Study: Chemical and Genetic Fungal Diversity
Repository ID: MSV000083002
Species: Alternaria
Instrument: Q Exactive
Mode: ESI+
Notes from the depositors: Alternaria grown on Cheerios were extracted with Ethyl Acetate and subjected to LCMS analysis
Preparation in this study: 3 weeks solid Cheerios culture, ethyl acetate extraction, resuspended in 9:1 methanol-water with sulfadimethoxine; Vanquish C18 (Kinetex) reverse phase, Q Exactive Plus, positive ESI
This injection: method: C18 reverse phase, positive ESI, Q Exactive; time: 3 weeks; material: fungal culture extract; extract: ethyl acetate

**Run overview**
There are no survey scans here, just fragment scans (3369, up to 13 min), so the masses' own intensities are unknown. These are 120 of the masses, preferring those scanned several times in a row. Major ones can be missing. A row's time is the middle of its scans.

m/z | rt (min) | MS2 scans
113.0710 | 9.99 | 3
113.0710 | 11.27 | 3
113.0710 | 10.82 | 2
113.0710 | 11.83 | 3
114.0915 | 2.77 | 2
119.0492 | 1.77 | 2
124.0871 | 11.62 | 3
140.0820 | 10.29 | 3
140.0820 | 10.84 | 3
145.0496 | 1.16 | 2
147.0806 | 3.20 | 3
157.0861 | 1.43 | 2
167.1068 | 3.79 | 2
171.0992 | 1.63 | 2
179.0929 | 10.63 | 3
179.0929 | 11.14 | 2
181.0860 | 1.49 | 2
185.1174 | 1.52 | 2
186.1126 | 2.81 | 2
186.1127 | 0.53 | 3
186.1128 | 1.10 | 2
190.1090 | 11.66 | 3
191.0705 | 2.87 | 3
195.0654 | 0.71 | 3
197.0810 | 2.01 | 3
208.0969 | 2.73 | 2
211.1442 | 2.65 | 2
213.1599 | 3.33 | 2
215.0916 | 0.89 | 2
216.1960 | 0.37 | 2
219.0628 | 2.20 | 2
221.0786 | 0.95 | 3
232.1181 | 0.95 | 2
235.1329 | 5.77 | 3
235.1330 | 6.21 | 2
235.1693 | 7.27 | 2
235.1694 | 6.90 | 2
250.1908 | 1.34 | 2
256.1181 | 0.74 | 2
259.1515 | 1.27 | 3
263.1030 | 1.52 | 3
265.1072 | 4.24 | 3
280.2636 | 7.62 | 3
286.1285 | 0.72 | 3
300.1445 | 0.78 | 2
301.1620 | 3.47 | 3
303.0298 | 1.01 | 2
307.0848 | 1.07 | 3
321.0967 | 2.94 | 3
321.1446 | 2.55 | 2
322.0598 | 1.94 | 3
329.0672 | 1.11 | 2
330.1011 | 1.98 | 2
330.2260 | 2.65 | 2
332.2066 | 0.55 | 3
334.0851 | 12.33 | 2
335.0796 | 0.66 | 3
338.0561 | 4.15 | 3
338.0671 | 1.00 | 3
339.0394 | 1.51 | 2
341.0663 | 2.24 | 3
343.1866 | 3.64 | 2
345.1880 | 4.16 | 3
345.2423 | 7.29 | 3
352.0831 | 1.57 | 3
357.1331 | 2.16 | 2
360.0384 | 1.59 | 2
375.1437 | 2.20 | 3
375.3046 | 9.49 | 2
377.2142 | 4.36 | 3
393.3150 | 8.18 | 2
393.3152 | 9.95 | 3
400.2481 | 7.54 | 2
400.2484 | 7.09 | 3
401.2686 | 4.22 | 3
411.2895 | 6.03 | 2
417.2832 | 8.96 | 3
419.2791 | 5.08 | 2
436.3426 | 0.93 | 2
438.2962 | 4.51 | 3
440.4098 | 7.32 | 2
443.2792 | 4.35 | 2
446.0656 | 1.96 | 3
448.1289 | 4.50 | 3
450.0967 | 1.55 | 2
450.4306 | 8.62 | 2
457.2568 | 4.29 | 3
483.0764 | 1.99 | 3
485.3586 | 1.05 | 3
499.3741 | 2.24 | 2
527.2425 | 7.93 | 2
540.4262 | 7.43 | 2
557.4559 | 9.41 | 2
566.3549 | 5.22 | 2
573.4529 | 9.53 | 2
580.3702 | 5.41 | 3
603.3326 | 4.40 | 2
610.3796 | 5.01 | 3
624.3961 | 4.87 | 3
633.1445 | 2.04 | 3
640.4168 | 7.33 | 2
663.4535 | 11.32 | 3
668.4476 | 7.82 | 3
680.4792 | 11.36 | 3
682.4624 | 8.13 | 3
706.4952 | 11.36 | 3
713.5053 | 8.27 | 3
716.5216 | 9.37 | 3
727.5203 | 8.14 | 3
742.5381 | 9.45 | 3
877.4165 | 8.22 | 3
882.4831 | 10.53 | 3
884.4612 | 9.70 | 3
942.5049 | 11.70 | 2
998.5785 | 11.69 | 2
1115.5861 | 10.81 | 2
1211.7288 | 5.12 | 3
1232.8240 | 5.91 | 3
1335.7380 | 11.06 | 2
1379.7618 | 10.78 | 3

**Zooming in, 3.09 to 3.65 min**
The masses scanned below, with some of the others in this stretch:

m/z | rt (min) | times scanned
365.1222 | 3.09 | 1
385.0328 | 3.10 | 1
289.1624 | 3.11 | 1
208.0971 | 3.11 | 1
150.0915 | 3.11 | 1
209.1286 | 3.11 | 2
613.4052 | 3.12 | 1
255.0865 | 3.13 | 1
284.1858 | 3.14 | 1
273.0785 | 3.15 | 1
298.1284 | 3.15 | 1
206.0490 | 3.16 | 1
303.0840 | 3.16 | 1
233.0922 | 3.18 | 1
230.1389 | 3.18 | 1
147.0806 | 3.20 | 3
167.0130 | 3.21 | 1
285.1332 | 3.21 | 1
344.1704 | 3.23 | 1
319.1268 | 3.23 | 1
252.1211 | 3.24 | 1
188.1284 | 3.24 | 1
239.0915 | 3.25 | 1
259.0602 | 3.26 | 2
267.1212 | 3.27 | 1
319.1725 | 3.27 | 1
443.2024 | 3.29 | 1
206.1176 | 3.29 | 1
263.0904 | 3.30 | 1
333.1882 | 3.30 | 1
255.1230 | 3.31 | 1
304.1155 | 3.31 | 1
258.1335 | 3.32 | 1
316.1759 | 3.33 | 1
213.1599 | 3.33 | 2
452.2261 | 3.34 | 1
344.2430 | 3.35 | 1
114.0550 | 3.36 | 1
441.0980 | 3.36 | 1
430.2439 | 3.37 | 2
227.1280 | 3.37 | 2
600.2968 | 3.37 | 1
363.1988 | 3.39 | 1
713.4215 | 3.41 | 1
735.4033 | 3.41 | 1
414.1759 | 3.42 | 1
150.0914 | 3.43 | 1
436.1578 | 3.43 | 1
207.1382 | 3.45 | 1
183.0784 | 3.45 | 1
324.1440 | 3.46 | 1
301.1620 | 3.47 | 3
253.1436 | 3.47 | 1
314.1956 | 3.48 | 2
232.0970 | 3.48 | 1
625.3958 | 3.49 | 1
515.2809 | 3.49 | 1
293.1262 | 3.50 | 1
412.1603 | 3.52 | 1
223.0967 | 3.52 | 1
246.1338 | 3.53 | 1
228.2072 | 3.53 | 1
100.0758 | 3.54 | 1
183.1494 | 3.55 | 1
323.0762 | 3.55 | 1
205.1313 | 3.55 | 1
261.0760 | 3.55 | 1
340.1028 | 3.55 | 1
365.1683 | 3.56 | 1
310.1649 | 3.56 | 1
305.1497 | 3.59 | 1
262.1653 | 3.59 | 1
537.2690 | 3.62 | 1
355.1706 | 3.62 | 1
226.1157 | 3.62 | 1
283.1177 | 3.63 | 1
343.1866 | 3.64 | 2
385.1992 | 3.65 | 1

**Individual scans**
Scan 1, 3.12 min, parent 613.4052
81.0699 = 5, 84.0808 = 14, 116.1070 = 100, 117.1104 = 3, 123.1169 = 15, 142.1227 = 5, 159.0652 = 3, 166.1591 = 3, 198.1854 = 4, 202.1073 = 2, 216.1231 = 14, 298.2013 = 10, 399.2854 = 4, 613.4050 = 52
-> Likely formula C32H56N2O9 ([M+H]+, ion C32H57N2O9+). (p = 0.78).
Annotated peaks:
- 81.0699 C6H9+
- 84.0808 C5H10N+
- 116.1070 C6H14NO+
- 123.1169 C9H15+
- 142.1227 C8H16NO+
- 216.1231 C10H18NO4+
- 298.2013 C16H28NO4+
- 613.4050 C32H57N2O9+ precursor

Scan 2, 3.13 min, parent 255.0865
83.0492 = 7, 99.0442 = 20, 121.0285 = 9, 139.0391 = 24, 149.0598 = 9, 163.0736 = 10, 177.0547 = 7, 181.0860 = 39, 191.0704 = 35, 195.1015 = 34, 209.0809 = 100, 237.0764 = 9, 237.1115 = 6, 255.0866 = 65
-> Likely formula C12H14O6 ([M+H]+, ion C12H15O6+). (p = 0.99).
Annotated peaks:
- 83.0492 C5H7O+ loss of C7H8O5
- 99.0442 C5H7O2+ loss of C7H8O4
- 121.0285 C7H5O2+ loss of C5H10O4
- 139.0391 C7H7O3+ loss of C5H8O3
- 149.0598 C9H9O2+ loss of C3H6O4
- 177.0547 C10H9O3+ loss of C2H6O3
- 181.0860 C10H13O3+ loss of C2H2O3
- 191.0704 C11H11O3+ loss of CH2O2 + H2O
- 209.0809 C11H13O4+ loss of CH2O2
- 237.0764 C12H13O5+ loss of H2O
- 255.0866 C12H15O6+ precursor

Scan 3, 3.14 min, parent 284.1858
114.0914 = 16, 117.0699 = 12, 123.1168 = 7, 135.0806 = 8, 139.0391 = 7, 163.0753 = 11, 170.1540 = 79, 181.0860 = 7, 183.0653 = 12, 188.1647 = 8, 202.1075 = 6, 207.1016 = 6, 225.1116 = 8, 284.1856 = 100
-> Composition C15H26NO4+; not identified further. (p = 1.00).
Annotated peaks:
- 114.0914 C6H12NO+ loss of C9H14O3
- 117.0699 C9H9+
- 123.1168 C9H15+ loss of C6H11NO4
- 135.0806 C9H11O+ loss of C6H15NO3
- 139.0391 C7H7O3+ loss of C8H19NO
- 170.1540 C10H20NO+ loss of C5H6O3
- 181.0860 C10H13O3+ loss of C5H13NO
- 183.0653 C9H11O4+ loss of C6H15N
- 188.1647 C10H22NO2+ loss of C5H4O2
- 202.1075 C9H16NO4+ loss of C6H10
- 207.1016 C12H15O3+
- 225.1116 C12H17O4+ loss of C3H9N
- 284.1856 C15H26NO4+ precursor

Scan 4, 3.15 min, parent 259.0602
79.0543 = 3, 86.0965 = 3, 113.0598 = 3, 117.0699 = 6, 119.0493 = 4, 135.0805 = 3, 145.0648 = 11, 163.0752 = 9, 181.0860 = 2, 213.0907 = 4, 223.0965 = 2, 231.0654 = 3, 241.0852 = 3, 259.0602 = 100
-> Mass differences fit CO to 231.0654. Low-mass fragments fit 117.0699 C9H9+, 79.0543 C6H7+.

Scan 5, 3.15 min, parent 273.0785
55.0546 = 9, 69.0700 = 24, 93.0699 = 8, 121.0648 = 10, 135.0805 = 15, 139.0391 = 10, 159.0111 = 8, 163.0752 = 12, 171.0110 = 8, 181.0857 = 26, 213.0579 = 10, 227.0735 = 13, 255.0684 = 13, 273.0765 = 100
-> Mass differences fit H2O to 255.0684, CH2O2 to 227.0735, C2H4O2 to 213.0579. Low-mass fragments fit 139.0391 C7H7O3+, 135.0805 C9H11O+, 121.0648 C8H9O+, 93.0699 C7H9+, 69.0700 C5H9+, 55.0546 C4H7+.

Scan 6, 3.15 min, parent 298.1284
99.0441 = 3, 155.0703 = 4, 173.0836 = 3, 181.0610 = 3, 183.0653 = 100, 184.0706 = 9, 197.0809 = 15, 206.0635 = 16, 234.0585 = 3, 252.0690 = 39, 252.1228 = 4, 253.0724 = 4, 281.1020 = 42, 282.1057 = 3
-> Likely formula C14H16O6 ([M+NH4]+, ion C14H20NO6+). (p = 0.97).
Possible structures for C14H16O6 [M+NH4]+ (probability):
- COc1cc(C(C)(O)C2OC(=O)C=C2C)oc(=O)c1C (in silico) (8%)
- COC1=CC(=O)OC2(C)C1C1C(OC)=CC(=O)OC12C (6%)
- other (86%)
Annotated peaks:
- 155.0703 C8H11O3+ loss of C6H9NO3
- 183.0653 C9H11O4+ loss of C5H9NO2
- 197.0809 C10H13O4+ loss of C4H7NO2
- 281.1020 C14H17O6+ loss of NH3

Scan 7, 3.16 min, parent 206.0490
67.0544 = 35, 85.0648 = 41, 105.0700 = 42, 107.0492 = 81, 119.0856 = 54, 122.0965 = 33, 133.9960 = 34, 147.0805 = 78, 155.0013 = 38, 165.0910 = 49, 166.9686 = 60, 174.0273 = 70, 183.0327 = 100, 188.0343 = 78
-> Low-mass fragments fit 85.0648 C5H9O+, 67.0544 C5H7+.

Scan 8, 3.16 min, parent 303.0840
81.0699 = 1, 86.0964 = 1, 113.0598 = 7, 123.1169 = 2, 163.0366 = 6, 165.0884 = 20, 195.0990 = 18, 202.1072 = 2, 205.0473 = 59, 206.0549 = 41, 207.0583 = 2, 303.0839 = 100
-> Appears at about the same time as scan 6, and the two masses fit one molecule, C14H16O6, as [M+NH4]+ there and [M+Na]+ here. That would make the ion C14H16NaO6+.
Annotated peaks:
- 113.0598 C6H9O2+ loss of C8H7NaO4
- 163.0366 C7H8NaO3+ loss of C7H8O3
- 205.0473 C9H10NaO4+ loss of C5H6O2
- 206.0549 C9H11NaO4+•
- 303.0839 C14H16NaO6+ precursor

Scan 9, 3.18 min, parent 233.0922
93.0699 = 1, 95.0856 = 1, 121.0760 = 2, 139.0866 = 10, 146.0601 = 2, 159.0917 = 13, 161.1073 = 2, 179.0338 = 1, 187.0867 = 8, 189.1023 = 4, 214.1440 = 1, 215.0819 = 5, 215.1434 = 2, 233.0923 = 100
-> Likely formula C12H12N2O3 ([M+H]+, ion C12H13N2O3+). (p = 0.86).
Annotated peaks:
- 93.0699 C7H9+ loss of C5H4N2O3
- 121.0760 C7H9N2+ loss of C5H4O3
- 146.0601 C9H8NO+ loss of C3H5NO2
- 159.0917 C10H11N2+ loss of C2H2O3
- 161.1073 C10H13N2+ loss of C2O3
- 187.0867 C11H11N2O+ loss of CH2O2
- 189.1023 C11H13N2O+ loss of CO2
- 215.0819 C12H11N2O2+ loss of H2O
- 233.0923 C12H13N2O3+ precursor

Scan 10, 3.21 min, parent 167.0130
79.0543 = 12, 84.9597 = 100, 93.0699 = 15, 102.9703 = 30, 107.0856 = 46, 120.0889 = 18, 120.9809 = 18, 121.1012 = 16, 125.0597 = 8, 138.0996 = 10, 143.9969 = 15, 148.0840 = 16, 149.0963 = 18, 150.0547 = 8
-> Likely inorganic or metal-containing ion. This scan alone may not settle the call. (p = 0.78)

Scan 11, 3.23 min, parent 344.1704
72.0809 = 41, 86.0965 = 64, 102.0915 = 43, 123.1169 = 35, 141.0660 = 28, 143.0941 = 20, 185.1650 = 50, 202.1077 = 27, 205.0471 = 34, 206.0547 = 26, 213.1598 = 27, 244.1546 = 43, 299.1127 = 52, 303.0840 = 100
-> Ion formula probably C16H26NO7+. Another ion of the same compound would help confirm this. (p = 0.79).
Annotated peaks:
- 72.0809 C4H10N+
- 86.0965 C5H12N+
- 102.0915 C5H12NO+
- 123.1169 C9H15+
- 202.1077 C9H16NO4+ loss of C7H10O3
- 244.1546 C12H22NO4+ loss of C4H4O3
- 299.1127 C14H19O7+ loss of C2H7N

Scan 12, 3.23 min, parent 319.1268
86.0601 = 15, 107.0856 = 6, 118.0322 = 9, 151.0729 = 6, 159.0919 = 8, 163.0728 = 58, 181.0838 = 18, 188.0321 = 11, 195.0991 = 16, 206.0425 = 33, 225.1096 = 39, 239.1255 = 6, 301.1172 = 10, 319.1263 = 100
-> Likely formula C14H20N2O5 ([M+Na]+, ion C14H20N2NaO5+). This scan alone may not settle the call. (p = 0.72).
Annotated peaks:
- 86.0601 C4H8NO+
- 107.0856 C8H11+
- 151.0729 C7H12NaO2+ loss of C7H8N2O3
- 159.0919 C10H11N2+ loss of C4H9NaO5
- 163.0728 C8H12NaO2+ loss of C6H8N2O3
- 181.0838 C8H14NaO3+ loss of C6H6N2O2
- 188.0321 C8H7NNaO3+ loss of C6H13NO2
- 195.0991 C9H16NaO3+ loss of C5H4N2O2
- 206.0425 C8H9NNaO4+ loss of C6H11NO
- 225.1096 C10H18NaO4+ loss of C4H2N2O
- 301.1172 C14H18N2NaO4+ loss of H2O
- 319.1263 C14H20N2NaO5+ precursor

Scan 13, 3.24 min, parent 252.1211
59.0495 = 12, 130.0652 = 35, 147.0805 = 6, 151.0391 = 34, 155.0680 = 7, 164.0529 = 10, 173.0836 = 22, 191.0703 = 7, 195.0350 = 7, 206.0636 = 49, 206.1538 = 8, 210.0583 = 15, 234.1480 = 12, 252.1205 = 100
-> Ion formula probably C11H19NNaO4+. This scan alone may not settle the call.

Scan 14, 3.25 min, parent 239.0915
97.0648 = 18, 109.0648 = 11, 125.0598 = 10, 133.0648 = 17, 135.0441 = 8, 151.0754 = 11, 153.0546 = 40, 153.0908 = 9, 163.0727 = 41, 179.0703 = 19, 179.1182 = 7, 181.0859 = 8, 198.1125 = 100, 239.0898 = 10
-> Likely formula C12H14O5 ([M+H]+, ion C12H15O5+). Much of the strong signal is not assigned to this ion.

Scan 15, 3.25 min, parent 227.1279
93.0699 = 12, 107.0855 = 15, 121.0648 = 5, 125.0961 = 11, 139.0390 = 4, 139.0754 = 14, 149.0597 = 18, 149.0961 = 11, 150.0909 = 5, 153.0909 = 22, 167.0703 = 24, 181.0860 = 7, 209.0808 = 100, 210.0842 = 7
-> Composition C12H19O4+; not identified further. (p = 0.98).
Annotated peaks:
- 93.0699 C7H9+ loss of C5H10O4
- 107.0855 C8H11+ loss of C4H8O4
- 121.0648 C8H9O+ loss of C4H10O3
- 125.0961 C8H13O+ loss of C4H6O3
- 139.0390 C7H7O3+ loss of C5H12O
- 139.0754 C8H11O2+ loss of C4H8O2
- 149.0597 C9H9O2+
- 149.0961 C10H13O+ loss of C2H6O3
- 153.0909 C9H13O2+ loss of C3H6O2
- 167.0703 C9H11O3+ loss of C3H8O
- 181.0860 C10H13O3+ loss of C2H6O

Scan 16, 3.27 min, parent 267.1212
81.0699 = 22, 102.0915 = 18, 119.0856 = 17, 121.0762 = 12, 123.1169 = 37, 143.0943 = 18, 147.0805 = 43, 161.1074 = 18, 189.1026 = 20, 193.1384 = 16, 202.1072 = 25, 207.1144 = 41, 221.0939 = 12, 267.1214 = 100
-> Low-mass fragments fit 161.1074 C10H13N2+, 123.1169 C9H15+, 121.0762 C7H9N2+, 119.0856 C9H11+, 102.0915 C5H12NO+, 81.0699 C6H9+.

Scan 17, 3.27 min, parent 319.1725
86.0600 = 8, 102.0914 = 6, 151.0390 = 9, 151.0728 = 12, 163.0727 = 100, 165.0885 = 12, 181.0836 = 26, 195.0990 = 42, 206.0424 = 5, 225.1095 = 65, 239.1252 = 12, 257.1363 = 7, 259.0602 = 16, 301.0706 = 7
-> Ion formula probably C13H28NaO7+. Another ion of the same compound would help confirm this. (p = 0.68).
Annotated peaks:
- 257.1363 C11H22NaO5+ loss of C2H6O2

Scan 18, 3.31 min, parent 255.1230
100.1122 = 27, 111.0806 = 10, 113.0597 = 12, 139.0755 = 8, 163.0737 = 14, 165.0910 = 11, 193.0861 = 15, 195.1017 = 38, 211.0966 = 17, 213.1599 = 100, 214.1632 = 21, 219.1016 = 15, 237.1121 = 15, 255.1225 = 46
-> Ion formula probably C13H19O5+. This scan alone may not settle the call.

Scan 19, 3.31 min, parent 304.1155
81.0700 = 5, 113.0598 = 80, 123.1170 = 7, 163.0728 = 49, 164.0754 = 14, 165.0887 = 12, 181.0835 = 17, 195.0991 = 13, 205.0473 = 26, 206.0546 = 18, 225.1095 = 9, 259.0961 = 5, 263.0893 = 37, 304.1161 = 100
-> Likely formula C14H19NO5 ([M+Na]+, ion C14H19NNaO5+). (p = 0.83).
Annotated peaks:
- 81.0700 C6H9+
- 113.0598 C6H9O2+ loss of C8H10NNaO3
- 123.1170 C9H15+ loss of C5H4NNaO5
- 163.0728 C8H12NaO2+ loss of C6H7NO3
- 165.0887 C8H14NaO2+ loss of C6H5NO3
- 181.0835 C8H14NaO3+ loss of C6H5NO2
- 195.0991 C9H16NaO3+ loss of C5H3NO2
- 205.0473 C9H10NaO4+ loss of C5H9NO
- 206.0546 C9H11NaO4+•
- 263.0893 C12H16NaO5+ loss of C2H3N
- 304.1161 C14H19NNaO5+ precursor

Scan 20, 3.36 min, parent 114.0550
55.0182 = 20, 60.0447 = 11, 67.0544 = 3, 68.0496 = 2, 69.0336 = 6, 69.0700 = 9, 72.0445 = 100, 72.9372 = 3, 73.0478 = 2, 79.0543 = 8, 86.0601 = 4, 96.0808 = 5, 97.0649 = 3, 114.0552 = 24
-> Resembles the [M+H]+ spectrum of 5,6-Dihydrouracil (O=C1CCNC(=O)N1, m/z 115.0502); the precursor differs by +CH -N. (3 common, 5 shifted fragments) Likely C5H7NO2, observed as [M+H]+. The scaffold is a hypothesis.
Annotated peaks:
- 55.0182 C3H3O+ loss of C2H5NO
- 60.0447 C2H6NO+ loss of C3H2O
- 69.0336 C4H5O+ loss of CH3NO
- 72.0445 C3H6NO+ loss of C2H2O
- 86.0601 C4H8NO+ loss of CO
- 114.0552 C5H8NO2+ precursor

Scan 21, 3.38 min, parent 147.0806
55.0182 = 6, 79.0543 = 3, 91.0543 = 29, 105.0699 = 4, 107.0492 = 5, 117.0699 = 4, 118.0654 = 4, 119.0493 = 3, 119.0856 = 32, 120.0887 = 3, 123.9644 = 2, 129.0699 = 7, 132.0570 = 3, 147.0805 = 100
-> Composition C10H11O+; not identified further. (p = 1.00).
Annotated peaks:
- 55.0182 C3H3O+ loss of C7H8
- 79.0543 C6H7+ loss of C4H4O
- 91.0543 C7H7+ loss of C3H4O
- 105.0699 C8H9+ loss of C2H2O
- 107.0492 C7H7O+ loss of C3H4
- 117.0699 C9H9+ loss of CH2O
- 119.0493 C8H7O+ loss of C2H4
- 119.0856 C9H11+ loss of CO
- 129.0699 C10H9+ loss of H2O
- 132.0570 C9H8O+•
- 147.0805 C10H11O+ precursor

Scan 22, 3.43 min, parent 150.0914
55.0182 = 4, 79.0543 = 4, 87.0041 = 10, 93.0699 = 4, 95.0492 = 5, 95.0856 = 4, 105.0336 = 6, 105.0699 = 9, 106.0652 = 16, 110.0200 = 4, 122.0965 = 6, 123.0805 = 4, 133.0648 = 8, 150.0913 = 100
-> Composition C9H12NO+; not identified further. (p = 0.99).
Annotated peaks:
- 55.0182 C3H3O+ loss of C6H9N
- 79.0543 C6H7+ loss of C3H5NO
- 93.0699 C7H9+ loss of C2H3NO
- 95.0492 C6H7O+ loss of C3H5N
- 95.0856 C7H11+ loss of C2HNO
- 105.0336 C7H5O+ loss of C2H7N
- 105.0699 C8H9+ loss of CH3NO
- 106.0652 C7H8N+ loss of C2H4O
- 122.0965 C8H12N+ loss of CO
- 123.0805 C8H11O+ loss of HCN
- 133.0648 C9H9O+ loss of NH3
- 150.0913 C9H12NO+ precursor

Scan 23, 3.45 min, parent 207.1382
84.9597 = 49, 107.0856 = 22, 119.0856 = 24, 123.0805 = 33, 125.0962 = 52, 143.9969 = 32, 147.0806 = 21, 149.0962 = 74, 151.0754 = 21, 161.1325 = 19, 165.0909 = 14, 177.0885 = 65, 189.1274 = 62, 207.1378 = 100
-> Composition C13H19O2+; not identified further. (p = 0.96).
Possible structures for C13H18O2 [M+H]+ (probability):
- CC1=CCC2(O1)C(C)=CC(=O)CC2(C)C (8%)
- 3,5,5-trimethyl-4-[(E)-3-oxobut-1-enyl]cyclohex-3-en-1-one, CC(=O)C=CC1=C(C)CC(=O)CC1(C)C (5%)
- 4-Oxo-b-ionone, CC(=O)C=CC1=C(C)C(=O)CCC1(C)C (3%)
- other (84%)
Annotated peaks:
- 107.0856 C8H11+ loss of C5H8O2
- 119.0856 C9H11+ loss of C4H8O2
- 123.0805 C8H11O+ loss of C5H8O
- 125.0962 C8H13O+ loss of C5H6O
- 147.0806 C10H11O+ loss of C3H8O
- 149.0962 C10H13O+ loss of C3H6O
- 151.0754 C9H11O2+ loss of C4H8
- 161.1325 C12H17+ loss of CH2O2
- 165.0909 C10H13O2+ loss of C3H6
- 189.1274 C13H17O+ loss of H2O
- 207.1378 C13H19O2+ precursor

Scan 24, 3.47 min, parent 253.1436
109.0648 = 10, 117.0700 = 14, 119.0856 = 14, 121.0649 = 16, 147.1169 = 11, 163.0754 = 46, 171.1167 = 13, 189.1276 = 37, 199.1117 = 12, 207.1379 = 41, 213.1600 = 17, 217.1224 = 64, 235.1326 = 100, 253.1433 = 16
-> Composition C14H21O4+; not identified further. (p = 1.00).
Annotated peaks:
- 109.0648 C7H9O+ loss of C7H12O3
- 117.0700 C9H9+ loss of C5H12O4
- 119.0856 C9H11+ loss of C5H10O4
- 121.0649 C8H9O+ loss of C6H12O3
- 147.1169 C11H15+ loss of C3H6O4
- 163.0754 C10H11O2+ loss of C4H10O2
- 171.1167 C13H15+
- 189.1276 C13H17O+ loss of CH2O2 + H2O
- 199.1117 C14H15O+ loss of 3 H2O
- 207.1379 C13H19O2+ loss of CH2O2
- 217.1224 C14H17O2+ loss of 2 H2O
- 235.1326 C14H19O3+ loss of H2O
- 253.1433 C14H21O4+ precursor

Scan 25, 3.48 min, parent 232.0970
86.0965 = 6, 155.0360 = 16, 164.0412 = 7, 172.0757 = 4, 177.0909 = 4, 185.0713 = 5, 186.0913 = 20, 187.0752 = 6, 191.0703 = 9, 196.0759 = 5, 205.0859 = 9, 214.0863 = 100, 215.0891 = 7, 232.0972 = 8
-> Likely formula C13H13NO3 ([M+H]+, ion C13H14NO3+). (p = 0.80).
Annotated peaks:
- 186.0913 C12H12NO+ loss of CH2O2
- 187.0752 C12H11O2+ loss of CH3NO
- 191.0703 C11H11O3+ loss of C2H3N
- 196.0759 C13H10NO+ loss of 2 H2O
- 205.0859 C12H13O3+ loss of HCN
- 214.0863 C13H12NO2+ loss of H2O
- 232.0972 C13H14NO3+ precursor

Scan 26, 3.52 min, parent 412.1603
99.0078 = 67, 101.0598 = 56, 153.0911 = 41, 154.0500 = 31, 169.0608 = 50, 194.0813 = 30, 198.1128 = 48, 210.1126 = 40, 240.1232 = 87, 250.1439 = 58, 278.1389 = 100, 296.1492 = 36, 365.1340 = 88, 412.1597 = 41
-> Likely formula C19H25NO9 ([M+H]+, ion C19H26NO9+). (p = 0.83).
Annotated peaks:
- 99.0078 C4H3O3+
- 101.0598 C5H9O2+
- 153.0911 C9H13O2+
- 154.0500 C7H8NO3+
- 194.0813 C10H12NO3+
- 198.1128 C10H16NO3+
- 210.1126 C11H16NO3+
- 240.1232 C12H18NO4+ loss of C7H8O5
- 250.1439 C14H20NO3+ loss of C5H6O6
- 278.1389 C15H20NO4+ loss of C4H6O5
- 296.1492 C15H22NO5+ loss of C4H4O4
- 412.1597 C19H26NO9+ precursor

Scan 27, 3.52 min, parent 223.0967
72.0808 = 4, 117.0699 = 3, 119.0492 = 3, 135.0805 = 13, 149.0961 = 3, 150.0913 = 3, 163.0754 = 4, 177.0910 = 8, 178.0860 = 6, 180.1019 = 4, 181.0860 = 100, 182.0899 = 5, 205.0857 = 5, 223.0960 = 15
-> Likely formula C12H14O4 ([M+H]+, ion C12H15O4+). (p = 0.81).
Annotated peaks:
- 135.0805 C9H11O+ loss of C3H4O3
- 163.0754 C10H11O2+ loss of C2H4O2
- 177.0910 C11H13O2+ loss of CH2O2
- 181.0860 C10H13O3+ loss of C2H2O
- 205.0857 C12H13O3+ loss of H2O
- 223.0960 C12H15O4+ precursor

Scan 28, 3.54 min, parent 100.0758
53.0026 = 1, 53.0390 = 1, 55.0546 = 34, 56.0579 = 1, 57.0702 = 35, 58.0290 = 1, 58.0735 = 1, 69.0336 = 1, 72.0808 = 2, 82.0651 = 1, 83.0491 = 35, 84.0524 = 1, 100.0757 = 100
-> Composition C5H10NO+; not identified further. (p = 1.00).
Annotated peaks:
- 55.0546 C4H7+ loss of CH3NO
- 57.0702 C4H9+ loss of HNCO
- 72.0808 C4H10N+ loss of CO
- 83.0491 C5H7O+ loss of NH3
- 100.0757 C5H10NO+ precursor

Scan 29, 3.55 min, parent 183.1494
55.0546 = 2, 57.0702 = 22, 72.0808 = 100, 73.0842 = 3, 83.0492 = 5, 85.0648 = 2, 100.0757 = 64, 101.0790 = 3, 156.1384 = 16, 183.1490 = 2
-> Composition C10H19N2O+; not identified further. (p = 1.00).
Annotated peaks:
- 57.0702 C4H9+ loss of C6H10N2O
- 72.0808 C4H10N+ loss of C6H9NO
- 83.0492 C5H7O+ loss of C5H12N2
- 100.0757 C5H10NO+ loss of C5H9N
- 156.1384 C9H18NO+ loss of HCN
- 183.1490 C10H19N2O+ precursor

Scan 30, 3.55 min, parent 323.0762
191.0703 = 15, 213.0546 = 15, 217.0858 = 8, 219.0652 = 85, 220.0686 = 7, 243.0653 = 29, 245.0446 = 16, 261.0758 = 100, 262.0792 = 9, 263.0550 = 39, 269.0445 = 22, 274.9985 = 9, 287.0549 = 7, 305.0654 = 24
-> Likely formula C15H14O8 ([M+H]+, ion C15H15O8+). (p = 0.99).
Possible structures for C15H14O8 [M+H]+ (probability):
- COc1cc(O)c(C(=O)O)c(C2=CC(=O)OC2(C)CC(=O)O)c1 (32%)
- COc1cc(O)c2c(c1)C1(CC(=O)O)OC(=O)CC1(C)OC2=O (8%)
- COc1cc(O)c2c(c1)C(=CC(=O)O)C(C)(CC(=O)O)OC2=O (6%)
- other (54%)
Annotated peaks:
- 191.0703 C11H11O3+ loss of C4H4O5
- 213.0546 C13H9O3+ loss of C2H6O5
- 217.0858 C13H13O3+ loss of C2H2O5
- 219.0652 C12H11O4+ loss of C3H4O4
- 243.0653 C14H11O4+ loss of CH4O4
- 245.0446 C13H9O5+ loss of C2H6O3
- 261.0758 C14H13O5+ loss of CH2O3
- 263.0550 C13H11O6+ loss of C2H4O2
- 269.0445 C15H9O5+ loss of 3 H2O
- 287.0549 C15H11O6+ loss of 2 H2O
- 305.0654 C15H13O7+ loss of H2O

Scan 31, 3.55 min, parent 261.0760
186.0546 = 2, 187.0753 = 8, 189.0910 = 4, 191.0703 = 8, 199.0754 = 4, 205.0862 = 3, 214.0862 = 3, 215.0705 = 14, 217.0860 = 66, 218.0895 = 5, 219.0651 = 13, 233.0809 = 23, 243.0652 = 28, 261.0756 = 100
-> Composition C14H13O5+; not identified further. (p = 1.00).
Annotated peaks:
- 187.0753 C12H11O2+ loss of C2H2O3
- 189.0910 C12H13O2+ loss of C2O3
- 191.0703 C11H11O3+ loss of C3H2O2
- 199.0754 C13H11O2+ loss of CH2O3
- 205.0862 C12H13O3+ loss of C2O2
- 215.0705 C13H11O3+ loss of CH2O2
- 217.0860 C13H13O3+ loss of CO2
- 219.0651 C12H11O4+ loss of C2H2O
- 233.0809 C13H13O4+ loss of CO
- 243.0652 C14H11O4+ loss of H2O
- 261.0756 C14H13O5+ precursor

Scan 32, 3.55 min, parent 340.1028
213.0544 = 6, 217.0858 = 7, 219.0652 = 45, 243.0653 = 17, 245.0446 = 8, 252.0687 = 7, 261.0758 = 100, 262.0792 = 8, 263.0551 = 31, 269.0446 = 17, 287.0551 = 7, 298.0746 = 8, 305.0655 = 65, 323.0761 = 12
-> Comes out with scan 30, and together they fit one molecule, C15H14O8, as [M+H]+ there and [M+NH4]+ here. The ion is then C15H18NO8+.
Annotated peaks:
- 213.0544 C13H9O3+
- 217.0858 C13H13O3+ loss of C2H5NO5
- 219.0652 C12H11O4+ loss of C3H7NO4
- 243.0653 C14H11O4+
- 245.0446 C13H9O5+
- 261.0758 C14H13O5+ loss of CH5NO3
- 263.0551 C13H11O6+ loss of C2H7NO2
- 269.0446 C15H9O5+
- 287.0551 C15H11O6+ loss of 2 H2O + NH3
- 305.0655 C15H13O7+ loss of H2O + NH3
- 323.0761 C15H15O8+ loss of NH3

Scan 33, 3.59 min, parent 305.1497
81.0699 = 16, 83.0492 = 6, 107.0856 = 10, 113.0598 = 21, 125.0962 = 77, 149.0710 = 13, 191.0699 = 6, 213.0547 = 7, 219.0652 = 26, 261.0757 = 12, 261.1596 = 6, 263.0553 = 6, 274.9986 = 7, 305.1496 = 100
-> Likely formula C16H20N2O4 ([M+H]+, ion C16H21N2O4+). (p = 0.80).
Annotated peaks:
- 81.0699 C6H9+
- 83.0492 C5H7O+
- 107.0856 C8H11+ loss of C8H10N2O4
- 113.0598 C6H9O2+ loss of C10H12N2O2
- 125.0962 C8H13O+ loss of C8H8N2O3
- 149.0710 C8H9N2O+ loss of C8H12O3
- 191.0699 C11H11O3+ loss of C5H10N2O
- 213.0547 C13H9O3+
- 219.0652 C12H11O4+ loss of C4H10N2
- 261.1596 C15H21N2O2+ loss of CO2
- 305.1496 C16H21N2O4+ precursor

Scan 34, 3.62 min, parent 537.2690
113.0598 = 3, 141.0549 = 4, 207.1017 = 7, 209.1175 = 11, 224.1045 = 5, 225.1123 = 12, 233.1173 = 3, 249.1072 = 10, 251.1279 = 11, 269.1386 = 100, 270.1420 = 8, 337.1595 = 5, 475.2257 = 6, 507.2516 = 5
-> Composition C28H41O10+; not identified further. (p = 0.99).
Annotated peaks:
- 141.0549 C7H9O3+
- 207.1017 C12H15O3+
- 209.1175 C12H17O3+
- 225.1123 C12H17O4+
- 251.1279 C14H19O4+
- 269.1386 C14H21O5+

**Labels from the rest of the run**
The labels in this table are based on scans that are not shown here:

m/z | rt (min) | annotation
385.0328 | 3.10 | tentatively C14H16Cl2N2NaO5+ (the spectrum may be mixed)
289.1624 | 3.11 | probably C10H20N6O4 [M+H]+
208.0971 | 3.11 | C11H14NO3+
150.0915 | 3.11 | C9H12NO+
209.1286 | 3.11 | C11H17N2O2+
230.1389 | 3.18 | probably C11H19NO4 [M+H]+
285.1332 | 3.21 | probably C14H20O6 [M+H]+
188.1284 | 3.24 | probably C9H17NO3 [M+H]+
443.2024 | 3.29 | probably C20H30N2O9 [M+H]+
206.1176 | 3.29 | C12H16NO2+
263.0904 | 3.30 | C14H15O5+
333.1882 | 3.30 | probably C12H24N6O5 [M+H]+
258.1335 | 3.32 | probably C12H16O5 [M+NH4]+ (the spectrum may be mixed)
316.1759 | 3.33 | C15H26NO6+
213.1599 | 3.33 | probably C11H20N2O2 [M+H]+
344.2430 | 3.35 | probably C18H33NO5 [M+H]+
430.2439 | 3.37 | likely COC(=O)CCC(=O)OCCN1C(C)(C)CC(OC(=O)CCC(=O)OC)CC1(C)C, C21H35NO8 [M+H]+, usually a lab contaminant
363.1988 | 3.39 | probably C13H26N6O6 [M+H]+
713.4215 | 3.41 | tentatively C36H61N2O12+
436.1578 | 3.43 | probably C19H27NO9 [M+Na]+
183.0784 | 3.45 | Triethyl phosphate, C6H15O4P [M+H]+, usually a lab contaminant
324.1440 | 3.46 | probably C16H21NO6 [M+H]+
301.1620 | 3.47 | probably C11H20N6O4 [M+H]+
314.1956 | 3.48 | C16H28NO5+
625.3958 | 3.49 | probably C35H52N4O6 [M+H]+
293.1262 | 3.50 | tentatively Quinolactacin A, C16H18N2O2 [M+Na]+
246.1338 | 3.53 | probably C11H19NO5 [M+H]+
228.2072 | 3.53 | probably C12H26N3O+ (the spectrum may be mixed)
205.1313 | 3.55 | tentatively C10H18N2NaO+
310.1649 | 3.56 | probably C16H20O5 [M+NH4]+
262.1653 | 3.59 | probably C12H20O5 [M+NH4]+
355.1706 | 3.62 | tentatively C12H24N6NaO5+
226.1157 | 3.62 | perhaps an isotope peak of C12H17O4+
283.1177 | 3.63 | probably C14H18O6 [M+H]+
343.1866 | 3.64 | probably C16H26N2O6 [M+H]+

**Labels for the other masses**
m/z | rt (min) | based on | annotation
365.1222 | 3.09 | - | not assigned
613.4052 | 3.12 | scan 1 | probably C32H56N2O9 [M+H]+
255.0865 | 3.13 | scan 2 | probably C12H14O6 [M+H]+
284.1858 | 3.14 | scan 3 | C15H26NO4+
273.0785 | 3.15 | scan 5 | not assigned
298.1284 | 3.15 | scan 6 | probably C14H16O6 [M+NH4]+
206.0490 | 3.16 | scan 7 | not assigned
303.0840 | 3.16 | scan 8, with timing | probably [M+Na]+ of the molecule that gives 298.1284 (C14H16O6)
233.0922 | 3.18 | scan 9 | probably C12H12N2O3 [M+H]+
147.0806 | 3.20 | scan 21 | C10H11O+
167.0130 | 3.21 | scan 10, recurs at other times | probably an inorganic or metal-containing ion (perhaps background, or a peak's tail)
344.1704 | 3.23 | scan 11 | tentatively C16H26NO7+
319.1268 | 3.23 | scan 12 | probably C14H20N2O5 [M+Na]+
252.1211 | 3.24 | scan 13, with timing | probably [M+Na]+ of the molecule that gives 230.1389 (C11H19NO4)
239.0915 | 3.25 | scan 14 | probably C12H14O5 [M+H]+ (the spectrum may be mixed)
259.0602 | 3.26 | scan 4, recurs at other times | not assigned (perhaps background, or a peak's tail)
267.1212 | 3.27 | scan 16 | not assigned
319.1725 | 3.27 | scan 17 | tentatively C13H28NaO7+
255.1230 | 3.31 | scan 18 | tentatively C13H19O5+
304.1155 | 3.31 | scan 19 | probably C14H19NO5 [M+Na]+
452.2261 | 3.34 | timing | probably [M+Na]+ of the molecule that gives 430.2439 (C21H35NO8), usually a lab contaminant
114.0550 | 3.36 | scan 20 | probably C5H7NO2 [M+H]+
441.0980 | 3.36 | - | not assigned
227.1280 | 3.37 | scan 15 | C12H19O4+
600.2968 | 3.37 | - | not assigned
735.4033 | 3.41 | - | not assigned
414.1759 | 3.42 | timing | probably [M+H]+ of the molecule that gives 436.1578 (C19H27NO9)
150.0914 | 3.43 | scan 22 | C9H12NO+
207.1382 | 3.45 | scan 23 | C13H19O2+
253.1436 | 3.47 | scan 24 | C14H21O4+
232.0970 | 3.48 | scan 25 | probably C13H13NO3 [M+H]+
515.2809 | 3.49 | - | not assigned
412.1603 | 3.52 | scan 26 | probably C19H25NO9 [M+H]+
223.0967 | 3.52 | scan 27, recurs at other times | probably C12H14O4 [M+H]+ (perhaps background, or a peak's tail)
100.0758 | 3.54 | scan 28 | C5H10NO+
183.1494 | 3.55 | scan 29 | C10H19N2O+
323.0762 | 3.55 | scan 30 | probably C15H14O8 [M+H]+
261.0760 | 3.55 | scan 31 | C14H13O5+
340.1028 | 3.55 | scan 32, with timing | probably [M+NH4]+ of the molecule that gives 323.0762 (C15H14O8)
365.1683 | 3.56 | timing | probably [M+Na]+ of the molecule that gives 343.1866 (C16H26N2O6)
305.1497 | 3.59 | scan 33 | probably C16H20N2O4 [M+H]+
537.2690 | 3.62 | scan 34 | C28H41O10+
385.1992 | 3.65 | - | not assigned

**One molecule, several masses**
- At 3.15 min, 2 masses probably come from one molecule, C14H16O6: 298.1284 [M+NH4]+ and 303.0840 [M+Na]+.
- At 3.18 min, 2 masses probably come from one molecule, C11H19NO4: 230.1389 [M+H]+ and 252.1211 [M+Na]+.
- At 3.37 min, 2 masses probably come from one molecule, likely COC(=O)CCC(=O)OCCN1C(C)(C)CC(OC(=O)CCC(=O)OC)CC1(C)C (C21H35NO8), usually a lab contaminant: 430.2439 [M+H]+ and 452.2261 [M+Na]+.
- At 3.43 min, 2 masses probably come from one molecule, C19H27NO9: 436.1578 [M+Na]+ and 414.1759 [M+H]+.
- At 3.55 min, 2 masses probably come from one molecule, C15H14O8: 323.0762 [M+H]+ and 340.1028 [M+NH4]+.
- At 3.64 min, 2 masses probably come from one molecule, C16H26N2O6: 343.1866 [M+H]+ and 365.1683 [M+Na]+.